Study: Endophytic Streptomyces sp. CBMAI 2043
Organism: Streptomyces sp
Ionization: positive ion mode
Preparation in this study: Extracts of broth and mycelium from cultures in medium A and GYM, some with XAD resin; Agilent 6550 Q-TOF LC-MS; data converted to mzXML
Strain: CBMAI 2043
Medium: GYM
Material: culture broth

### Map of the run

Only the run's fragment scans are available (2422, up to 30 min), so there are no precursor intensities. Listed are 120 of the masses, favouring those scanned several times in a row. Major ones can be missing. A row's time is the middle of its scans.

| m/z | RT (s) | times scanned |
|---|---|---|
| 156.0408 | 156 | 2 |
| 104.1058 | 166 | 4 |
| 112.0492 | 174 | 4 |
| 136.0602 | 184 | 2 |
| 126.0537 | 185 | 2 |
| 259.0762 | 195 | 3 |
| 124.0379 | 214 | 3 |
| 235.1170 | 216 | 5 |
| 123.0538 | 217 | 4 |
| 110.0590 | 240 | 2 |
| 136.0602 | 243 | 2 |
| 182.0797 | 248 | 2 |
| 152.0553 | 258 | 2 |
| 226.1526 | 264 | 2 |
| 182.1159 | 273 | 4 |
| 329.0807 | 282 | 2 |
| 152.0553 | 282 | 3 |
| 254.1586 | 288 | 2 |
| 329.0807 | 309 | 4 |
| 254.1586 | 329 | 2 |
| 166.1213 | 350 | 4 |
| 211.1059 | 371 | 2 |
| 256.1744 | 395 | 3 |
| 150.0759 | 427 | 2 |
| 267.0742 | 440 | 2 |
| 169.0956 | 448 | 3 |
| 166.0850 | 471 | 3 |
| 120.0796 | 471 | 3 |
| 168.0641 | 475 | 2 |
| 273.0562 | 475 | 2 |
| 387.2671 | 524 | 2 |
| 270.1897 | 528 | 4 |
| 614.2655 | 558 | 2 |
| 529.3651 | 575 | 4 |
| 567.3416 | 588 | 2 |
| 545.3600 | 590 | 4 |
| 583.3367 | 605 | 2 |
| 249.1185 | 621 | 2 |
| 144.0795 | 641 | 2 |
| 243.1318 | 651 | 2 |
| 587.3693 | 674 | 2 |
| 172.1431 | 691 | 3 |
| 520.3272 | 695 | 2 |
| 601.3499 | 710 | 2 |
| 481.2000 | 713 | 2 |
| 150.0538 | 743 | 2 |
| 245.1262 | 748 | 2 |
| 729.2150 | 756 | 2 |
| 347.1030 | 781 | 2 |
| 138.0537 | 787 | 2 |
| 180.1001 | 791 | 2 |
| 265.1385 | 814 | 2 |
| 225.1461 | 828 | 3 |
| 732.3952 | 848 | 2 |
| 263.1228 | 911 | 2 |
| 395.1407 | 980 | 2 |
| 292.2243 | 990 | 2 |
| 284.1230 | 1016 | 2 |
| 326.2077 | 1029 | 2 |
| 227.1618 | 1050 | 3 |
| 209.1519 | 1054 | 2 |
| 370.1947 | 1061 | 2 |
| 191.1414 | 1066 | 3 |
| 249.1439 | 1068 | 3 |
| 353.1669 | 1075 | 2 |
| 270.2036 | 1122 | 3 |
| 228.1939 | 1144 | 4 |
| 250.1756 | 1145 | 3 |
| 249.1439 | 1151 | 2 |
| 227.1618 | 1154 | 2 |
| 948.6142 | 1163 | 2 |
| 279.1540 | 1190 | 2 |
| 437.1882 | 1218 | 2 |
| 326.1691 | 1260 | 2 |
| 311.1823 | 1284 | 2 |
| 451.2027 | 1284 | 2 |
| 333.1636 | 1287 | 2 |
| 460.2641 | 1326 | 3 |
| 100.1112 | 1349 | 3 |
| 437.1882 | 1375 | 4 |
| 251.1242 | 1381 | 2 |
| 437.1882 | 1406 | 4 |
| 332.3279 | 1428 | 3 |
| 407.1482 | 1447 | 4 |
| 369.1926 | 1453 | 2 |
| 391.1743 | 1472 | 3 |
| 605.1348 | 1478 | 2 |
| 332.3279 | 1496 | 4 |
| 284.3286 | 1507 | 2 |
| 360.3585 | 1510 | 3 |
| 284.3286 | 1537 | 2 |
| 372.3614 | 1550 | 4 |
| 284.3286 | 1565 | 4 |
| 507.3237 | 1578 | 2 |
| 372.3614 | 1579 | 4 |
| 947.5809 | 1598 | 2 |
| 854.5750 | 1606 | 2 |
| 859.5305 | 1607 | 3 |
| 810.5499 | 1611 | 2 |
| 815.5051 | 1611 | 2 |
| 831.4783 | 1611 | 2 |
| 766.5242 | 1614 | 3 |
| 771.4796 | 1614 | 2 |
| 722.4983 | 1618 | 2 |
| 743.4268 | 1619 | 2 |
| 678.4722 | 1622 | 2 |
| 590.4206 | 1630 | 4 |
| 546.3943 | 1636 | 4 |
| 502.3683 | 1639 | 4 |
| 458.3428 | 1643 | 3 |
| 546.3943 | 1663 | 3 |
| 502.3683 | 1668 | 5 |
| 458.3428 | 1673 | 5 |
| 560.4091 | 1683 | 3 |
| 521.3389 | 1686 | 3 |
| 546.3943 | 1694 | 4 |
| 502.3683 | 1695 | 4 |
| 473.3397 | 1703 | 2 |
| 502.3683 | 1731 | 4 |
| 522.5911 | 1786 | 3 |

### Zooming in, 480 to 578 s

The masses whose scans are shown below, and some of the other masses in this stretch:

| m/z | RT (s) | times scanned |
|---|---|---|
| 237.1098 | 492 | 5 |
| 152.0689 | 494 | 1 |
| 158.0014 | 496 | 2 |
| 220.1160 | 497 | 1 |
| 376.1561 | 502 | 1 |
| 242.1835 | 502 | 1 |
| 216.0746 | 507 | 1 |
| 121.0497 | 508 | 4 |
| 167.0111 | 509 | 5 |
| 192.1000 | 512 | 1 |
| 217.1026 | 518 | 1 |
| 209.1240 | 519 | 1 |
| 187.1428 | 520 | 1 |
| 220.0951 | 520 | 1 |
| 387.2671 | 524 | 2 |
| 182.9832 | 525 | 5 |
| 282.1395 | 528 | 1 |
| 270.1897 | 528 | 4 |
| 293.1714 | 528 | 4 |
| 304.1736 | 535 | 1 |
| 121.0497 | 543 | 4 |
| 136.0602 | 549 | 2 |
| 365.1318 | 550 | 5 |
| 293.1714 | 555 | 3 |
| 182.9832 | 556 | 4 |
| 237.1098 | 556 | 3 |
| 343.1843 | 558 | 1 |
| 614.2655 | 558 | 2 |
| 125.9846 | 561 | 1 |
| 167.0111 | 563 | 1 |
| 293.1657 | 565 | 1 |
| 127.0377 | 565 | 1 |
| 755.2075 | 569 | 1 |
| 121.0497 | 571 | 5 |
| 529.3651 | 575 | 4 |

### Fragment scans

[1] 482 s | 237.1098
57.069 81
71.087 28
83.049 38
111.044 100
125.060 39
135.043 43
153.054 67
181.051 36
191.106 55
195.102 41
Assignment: The ion is C13H17O4+. (p = 0.99)

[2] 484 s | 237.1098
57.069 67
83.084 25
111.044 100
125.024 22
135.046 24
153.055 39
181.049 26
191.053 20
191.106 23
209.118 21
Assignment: The ion is C13H17O4+. (p = 0.98)

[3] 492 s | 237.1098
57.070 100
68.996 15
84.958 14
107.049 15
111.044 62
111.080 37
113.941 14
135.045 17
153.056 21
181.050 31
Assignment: The ion is C13H17O4+. (p = 0.99)

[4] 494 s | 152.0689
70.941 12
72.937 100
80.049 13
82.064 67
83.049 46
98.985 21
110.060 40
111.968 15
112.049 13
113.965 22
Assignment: Likely formula C8H9NO2 ([M+H]+, ion C8H10NO2+). Much of the strong signal is not assigned to this ion.

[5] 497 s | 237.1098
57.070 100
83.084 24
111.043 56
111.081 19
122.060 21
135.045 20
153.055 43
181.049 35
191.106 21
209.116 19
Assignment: The ion is C13H17O4+. (p = 0.96)

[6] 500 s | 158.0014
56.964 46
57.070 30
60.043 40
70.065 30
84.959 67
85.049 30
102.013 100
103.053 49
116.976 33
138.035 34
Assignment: No annotation.

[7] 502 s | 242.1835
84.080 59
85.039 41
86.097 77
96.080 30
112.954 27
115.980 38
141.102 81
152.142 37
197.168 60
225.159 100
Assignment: Neutral losses: NH3 to 225.159.

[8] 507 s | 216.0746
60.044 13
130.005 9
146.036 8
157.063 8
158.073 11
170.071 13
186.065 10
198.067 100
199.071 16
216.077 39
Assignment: Likely formula C11H9N3O2 ([M+H]+, ion C11H10N3O2+).

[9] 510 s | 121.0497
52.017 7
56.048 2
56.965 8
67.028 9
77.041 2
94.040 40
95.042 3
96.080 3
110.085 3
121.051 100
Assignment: Likely formula C5H4N4 ([M+H]+, ion C5H5N4+). This spectrum alone may not be enough to confirm it. (p = 0.70).
Structure candidates for C5H4N4 [M+H]+, most likely first: Purine, c1ncc2nc[nH]c2n1 51%; not listed 49%

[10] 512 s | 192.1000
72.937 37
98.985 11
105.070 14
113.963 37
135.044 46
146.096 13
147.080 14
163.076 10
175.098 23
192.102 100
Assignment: The ion is C11H14NO2+. (p = 0.94)

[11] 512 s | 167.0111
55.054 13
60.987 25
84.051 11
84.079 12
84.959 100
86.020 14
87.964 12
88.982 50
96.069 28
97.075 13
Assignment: Likely inorganic or metal-containing ion. A better scan would help confirm this. (p = 0.78)

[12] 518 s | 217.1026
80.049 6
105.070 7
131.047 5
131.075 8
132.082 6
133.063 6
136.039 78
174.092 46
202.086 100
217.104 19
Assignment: Not annotated.

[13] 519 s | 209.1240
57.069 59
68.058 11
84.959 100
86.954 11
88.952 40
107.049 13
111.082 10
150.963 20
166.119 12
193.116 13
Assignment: The ion is C9H18N2NaO2+. This ion alone may not settle the call. Much of the strong signal is not assigned to this ion.

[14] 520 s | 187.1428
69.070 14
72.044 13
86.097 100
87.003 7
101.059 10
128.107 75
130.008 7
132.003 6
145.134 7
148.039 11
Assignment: Likely formula C9H18N2O2 ([M+H]+, ion C9H19N2O2+). (p = 0.93) Likely class: Carboxylic acids and derivatives.

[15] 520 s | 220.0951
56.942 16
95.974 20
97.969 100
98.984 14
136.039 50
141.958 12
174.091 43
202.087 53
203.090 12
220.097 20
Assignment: Ion formula probably C12H14NO3+. Much of the strong signal is not assigned to this ion.

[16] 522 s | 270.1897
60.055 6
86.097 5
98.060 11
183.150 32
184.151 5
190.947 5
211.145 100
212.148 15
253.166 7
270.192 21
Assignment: Likely formula C12H23N5O2 ([M+H]+, ion C12H24N5O2+). (p = 0.97). Likely class: Carboxylic acids and derivatives.
Structure candidates for C12H23N5O2 [M+H]+, most likely first: cyclo(L-Leu-Arg), CC(C)CC1NC(=O)C(CCCNC(=N)N)NC1=O 44%; CCC(C)C1NC(=O)C(CCCNC(=N)N)NC1=O (in silico) 7%; not listed 49%

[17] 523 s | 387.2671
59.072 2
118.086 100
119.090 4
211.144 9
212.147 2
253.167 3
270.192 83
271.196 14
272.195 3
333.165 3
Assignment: Ion formula probably C17H35N6O4+. (p = 0.64)

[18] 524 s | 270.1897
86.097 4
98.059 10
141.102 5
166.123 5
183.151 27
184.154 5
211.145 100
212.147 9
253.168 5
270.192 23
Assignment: Likely formula C12H23N5O2 ([M+H]+, ion C12H24N5O2+). (p = 0.96). Likely class: Carboxylic acids and derivatives.
Structure candidates for C12H23N5O2 [M+H]+, most likely first: cyclo(L-Leu-Arg), CC(C)CC1NC(=O)C(CCCNC(=N)N)NC1=O 44%; CCC(C)C1NC(=O)C(CCCNC(=N)N)NC1=O (in silico) 7%; not listed 49%

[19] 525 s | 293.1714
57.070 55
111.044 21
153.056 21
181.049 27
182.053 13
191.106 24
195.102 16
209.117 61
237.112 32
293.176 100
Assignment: Tentative formulas, best first: C17H25O4+, score 0.43. Neutral losses: C4H8 to 237.112. Fragments with one fitting formula: 111.044 C6H7O2+, 57.070 C4H9+.

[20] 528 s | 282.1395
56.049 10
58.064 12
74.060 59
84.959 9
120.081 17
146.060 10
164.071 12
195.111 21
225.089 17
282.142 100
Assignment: Fragments with one fitting formula: 74.060 C3H8NO+.

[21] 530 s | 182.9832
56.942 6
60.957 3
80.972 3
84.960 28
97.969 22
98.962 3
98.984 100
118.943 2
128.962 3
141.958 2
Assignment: Likely inorganic or metal-containing ion. (p = 0.80)

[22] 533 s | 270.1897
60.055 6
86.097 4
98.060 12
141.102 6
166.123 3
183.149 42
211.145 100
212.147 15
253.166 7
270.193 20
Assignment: Likely formula C12H23N5O2 ([M+H]+, ion C12H24N5O2+). (p = 0.97).
Structure candidates for C12H23N5O2 [M+H]+, most likely first: cyclo(L-Leu-Arg), CC(C)CC1NC(=O)C(CCCNC(=N)N)NC1=O 44%; CCC(C)C1NC(=O)C(CCCNC(=N)N)NC1=O (in silico) 7%; not listed 49%

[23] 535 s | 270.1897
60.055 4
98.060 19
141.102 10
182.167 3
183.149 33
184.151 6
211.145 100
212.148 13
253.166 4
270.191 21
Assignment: Likely formula C12H23N5O2 ([M+H]+, ion C12H24N5O2+). (p = 0.96).
Structure candidates for C12H23N5O2 [M+H]+, most likely first: cyclo(L-Leu-Arg), CC(C)CC1NC(=O)C(CCCNC(=N)N)NC1=O 44%; CCC(C)C1NC(=O)C(CCCNC(=N)N)NC1=O (in silico) 7%; not listed 49%

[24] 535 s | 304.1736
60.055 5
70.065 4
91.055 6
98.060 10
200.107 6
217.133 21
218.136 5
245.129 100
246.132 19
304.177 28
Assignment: Likely N=C(N)NCCCC1NC(=O)C(Cc2ccccc2)NC1=O or a close isomer (C15H21N5O2, [M+H]+). (p = 0.74) Likely class: Carboxylic acids and derivatives.

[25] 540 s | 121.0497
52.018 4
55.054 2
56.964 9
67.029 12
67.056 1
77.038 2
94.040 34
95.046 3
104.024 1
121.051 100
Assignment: Tentatively Purine, c1ncc2nc[nH]c2n1 (C5H4N4, [M+H]+). (p = 0.70).
Structure candidates for C5H4N4 [M+H]+, most likely first: Purine, c1ncc2nc[nH]c2n1 70%; 2,4,7,8-tetrazabicyclo[4.2.1]nona-1(8),2,4,6(9)-tetraene, C1=NC=Nc2cc1[nH]n2 3%; not listed 27%

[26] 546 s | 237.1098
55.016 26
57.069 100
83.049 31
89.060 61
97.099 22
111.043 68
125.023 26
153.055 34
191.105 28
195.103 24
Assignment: The ion is C13H17O4+. (p = 0.98)

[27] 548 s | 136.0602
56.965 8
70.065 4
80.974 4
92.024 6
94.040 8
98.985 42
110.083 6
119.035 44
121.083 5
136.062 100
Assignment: The ion is C5H6N5+.

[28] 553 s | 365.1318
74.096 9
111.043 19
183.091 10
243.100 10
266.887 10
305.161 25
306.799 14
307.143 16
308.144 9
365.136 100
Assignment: Fragments with one fitting formula: 74.096 C4H12N+.

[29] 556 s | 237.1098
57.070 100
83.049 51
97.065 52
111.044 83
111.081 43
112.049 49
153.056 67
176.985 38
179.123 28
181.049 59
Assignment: The ion is C13H17O4+. (p = 0.98)

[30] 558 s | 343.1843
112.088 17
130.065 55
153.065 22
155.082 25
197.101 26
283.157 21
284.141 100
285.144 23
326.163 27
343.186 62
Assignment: Ion formula probably C17H23N6O2+.

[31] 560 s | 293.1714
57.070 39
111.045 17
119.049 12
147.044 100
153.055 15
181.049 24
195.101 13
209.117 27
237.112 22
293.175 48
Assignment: Likely formula C17H24O4 ([M+H]+, ion C17H25O4+). (p = 0.75)

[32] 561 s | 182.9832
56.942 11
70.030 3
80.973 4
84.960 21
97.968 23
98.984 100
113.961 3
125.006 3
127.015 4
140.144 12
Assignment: Likely inorganic or metal-containing ion. (p = 0.80)

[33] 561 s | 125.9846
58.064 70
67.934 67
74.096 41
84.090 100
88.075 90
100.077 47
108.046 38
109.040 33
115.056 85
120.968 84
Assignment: No confident match or formula.

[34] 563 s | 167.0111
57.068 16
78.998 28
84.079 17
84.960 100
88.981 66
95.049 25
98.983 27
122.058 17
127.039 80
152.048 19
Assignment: Likely inorganic or metal-containing ion. A better scan would help confirm this. (p = 0.78)

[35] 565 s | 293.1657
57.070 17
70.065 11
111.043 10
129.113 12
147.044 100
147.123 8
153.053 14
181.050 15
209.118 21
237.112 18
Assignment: Fragments with one fitting formula: 129.113 C5H13N4+, 70.065 C4H8N+, 57.070 C4H9+.

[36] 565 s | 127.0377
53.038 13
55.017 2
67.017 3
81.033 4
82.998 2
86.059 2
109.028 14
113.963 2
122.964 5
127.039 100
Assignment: The ion is C6H7O3+. (p = 1.00)

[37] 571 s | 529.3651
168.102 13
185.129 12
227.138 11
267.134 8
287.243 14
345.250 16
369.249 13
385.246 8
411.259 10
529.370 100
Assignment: Likely formula C25H48N6O6 ([M+H]+, ion C25H49N6O6+). (p = 0.96).
Structure candidates for C25H48N6O6 [M+H]+, most likely first: CC(=O)NCCCCCNC(=O)CCC(=O)NCCCCCNC(=O)CCC(=O)N(O)CCCCCN (in silico) 5%; CC(=O)NCCCCCNC(=O)CCC(=O)N(O)CCCCCNC(=O)CCC(=O)NCCCCCN (in silico) 4%; CC(=O)NCCCCCNC(=O)CCC(=O)NCCCCCNC(=O)CCC(=O)NCCCCCNO 3%; not listed 88%

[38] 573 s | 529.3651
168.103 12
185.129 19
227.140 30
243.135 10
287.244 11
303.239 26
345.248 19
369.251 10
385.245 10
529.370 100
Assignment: Likely formula C25H48N6O6 ([M+H]+, ion C25H49N6O6+). (p = 0.97).
Structure candidates for C25H48N6O6 [M+H]+, most likely first: CC(=O)NCCCCCNC(=O)CCC(=O)NCCCCCNC(=O)CCC(=O)N(O)CCCCCN (in silico) 5%; CC(=O)NCCCCCNC(=O)CCC(=O)N(O)CCCCCNC(=O)CCC(=O)NCCCCCN (in silico) 4%; CC(=O)NCCCCCNC(=O)CCC(=O)NCCCCCNC(=O)CCC(=O)NCCCCCNO 3%; not listed 88%

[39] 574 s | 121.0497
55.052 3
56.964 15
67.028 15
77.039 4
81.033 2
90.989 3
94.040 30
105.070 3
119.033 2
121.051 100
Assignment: Likely formula C5H4N4 ([M+H]+, ion C5H5N4+). A better scan would help confirm this. (p = 0.93).
Structure candidates for C5H4N4 [M+H]+, most likely first: Purine, c1ncc2nc[nH]c2n1 34%; 1H-pyrrolo[2,3-d]imidazol-5-imine, N=C1C=c2[nH]cnc2=N1 5%; 2-(1H-azirin-2-yl)-1,3,5-triazine, C1=C(c2ncncn2)N1 4%; 2,4,7,8-tetrazabicyclo[4.2.1]nona-1(8),2,4,6(9)-tetraene, C1=NC=Nc2cc1[nH]n2 3%; not listed 54%

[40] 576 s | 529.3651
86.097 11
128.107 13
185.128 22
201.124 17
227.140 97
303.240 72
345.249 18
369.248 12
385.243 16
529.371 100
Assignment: Likely formula C25H48N6O6 ([M+H]+, ion C25H49N6O6+). (p = 0.96).
Structure candidates for C25H48N6O6 [M+H]+, most likely first: CC(=O)NCCCCCNC(=O)CCC(=O)NCCCCCNC(=O)CCC(=O)N(O)CCCCCN (in silico) 5%; CC(=O)NCCCCCNC(=O)CCC(=O)N(O)CCCCCNC(=O)CCC(=O)NCCCCCN (in silico) 4%; CC(=O)NCCCCCNC(=O)CCC(=O)NCCCCCNC(=O)CCC(=O)NCCCCCNO 3%; not listed 88%

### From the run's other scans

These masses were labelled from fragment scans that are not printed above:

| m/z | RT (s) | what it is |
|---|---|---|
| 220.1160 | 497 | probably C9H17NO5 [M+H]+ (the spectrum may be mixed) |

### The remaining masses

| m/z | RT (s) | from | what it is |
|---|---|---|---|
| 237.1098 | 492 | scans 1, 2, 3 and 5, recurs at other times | C13H17O4+ (perhaps background, or a peak's tail) |
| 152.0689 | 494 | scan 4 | probably C8H9NO2 [M+H]+ (the spectrum may be mixed) |
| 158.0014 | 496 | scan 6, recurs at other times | unassigned (perhaps background, or a peak's tail) |
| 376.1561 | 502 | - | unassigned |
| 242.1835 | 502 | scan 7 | unassigned |
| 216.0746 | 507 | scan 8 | probably C11H9N3O2 [M+H]+ |
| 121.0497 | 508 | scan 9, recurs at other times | probably C5H4N4 [M+H]+ (perhaps background, or a peak's tail) |
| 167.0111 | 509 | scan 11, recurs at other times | probably an inorganic or metal-containing ion (perhaps background, or a peak's tail) |
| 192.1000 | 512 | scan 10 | C11H14NO2+ |
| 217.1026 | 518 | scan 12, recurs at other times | unassigned (perhaps background, or a peak's tail) |
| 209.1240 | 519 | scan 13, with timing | probably [M+Na]+ of the molecule that gives 187.1428 (C9H18N2O2) |
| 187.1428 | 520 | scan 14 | probably C9H18N2O2 [M+H]+ |
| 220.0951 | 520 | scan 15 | tentatively C12H14NO3+ (the spectrum may be mixed) |
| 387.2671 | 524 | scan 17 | tentatively C17H35N6O4+ |
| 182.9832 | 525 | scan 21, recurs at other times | probably an inorganic or metal-containing ion (perhaps background, or a peak's tail) |
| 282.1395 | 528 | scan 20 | unassigned |
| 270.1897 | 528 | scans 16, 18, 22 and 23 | probably C12H23N5O2 [M+H]+ |
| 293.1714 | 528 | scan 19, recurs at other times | unassigned (perhaps background, or a peak's tail) |
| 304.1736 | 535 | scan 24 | likely N=C(N)NCCCC1NC(=O)C(Cc2ccccc2)NC1=O or an isomer, C15H21N5O2 [M+H]+ |
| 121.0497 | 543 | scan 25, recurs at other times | tentatively Purine, C5H4N4 [M+H]+ (perhaps background, or a peak's tail) |
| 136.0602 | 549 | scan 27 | probably C5H6N5+ |
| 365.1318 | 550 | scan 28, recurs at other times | unassigned (perhaps background, or a peak's tail) |
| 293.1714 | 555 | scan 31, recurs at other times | probably C17H24O4 [M+H]+ (perhaps background, or a peak's tail) |
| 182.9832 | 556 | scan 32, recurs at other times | probably an inorganic or metal-containing ion (perhaps background, or a peak's tail) |
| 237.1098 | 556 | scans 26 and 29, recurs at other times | C13H17O4+ (perhaps background, or a peak's tail) |
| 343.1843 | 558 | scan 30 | tentatively C17H23N6O2+ |
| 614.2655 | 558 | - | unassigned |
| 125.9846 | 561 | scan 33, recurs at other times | unassigned (perhaps background, or a peak's tail) |
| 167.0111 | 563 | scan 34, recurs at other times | probably an inorganic or metal-containing ion (perhaps background, or a peak's tail) |
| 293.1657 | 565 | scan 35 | unassigned |
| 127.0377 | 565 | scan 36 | C6H7O3+ |
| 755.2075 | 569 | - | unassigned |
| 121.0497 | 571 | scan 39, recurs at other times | probably C5H4N4 [M+H]+ (perhaps background, or a peak's tail) |
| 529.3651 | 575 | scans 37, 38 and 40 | probably C25H48N6O6 [M+H]+ |

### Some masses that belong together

- At 520 s, 2 masses probably come from one molecule, C9H18N2O2: 187.1428 [M+H]+ and 209.1240 [M+Na]+.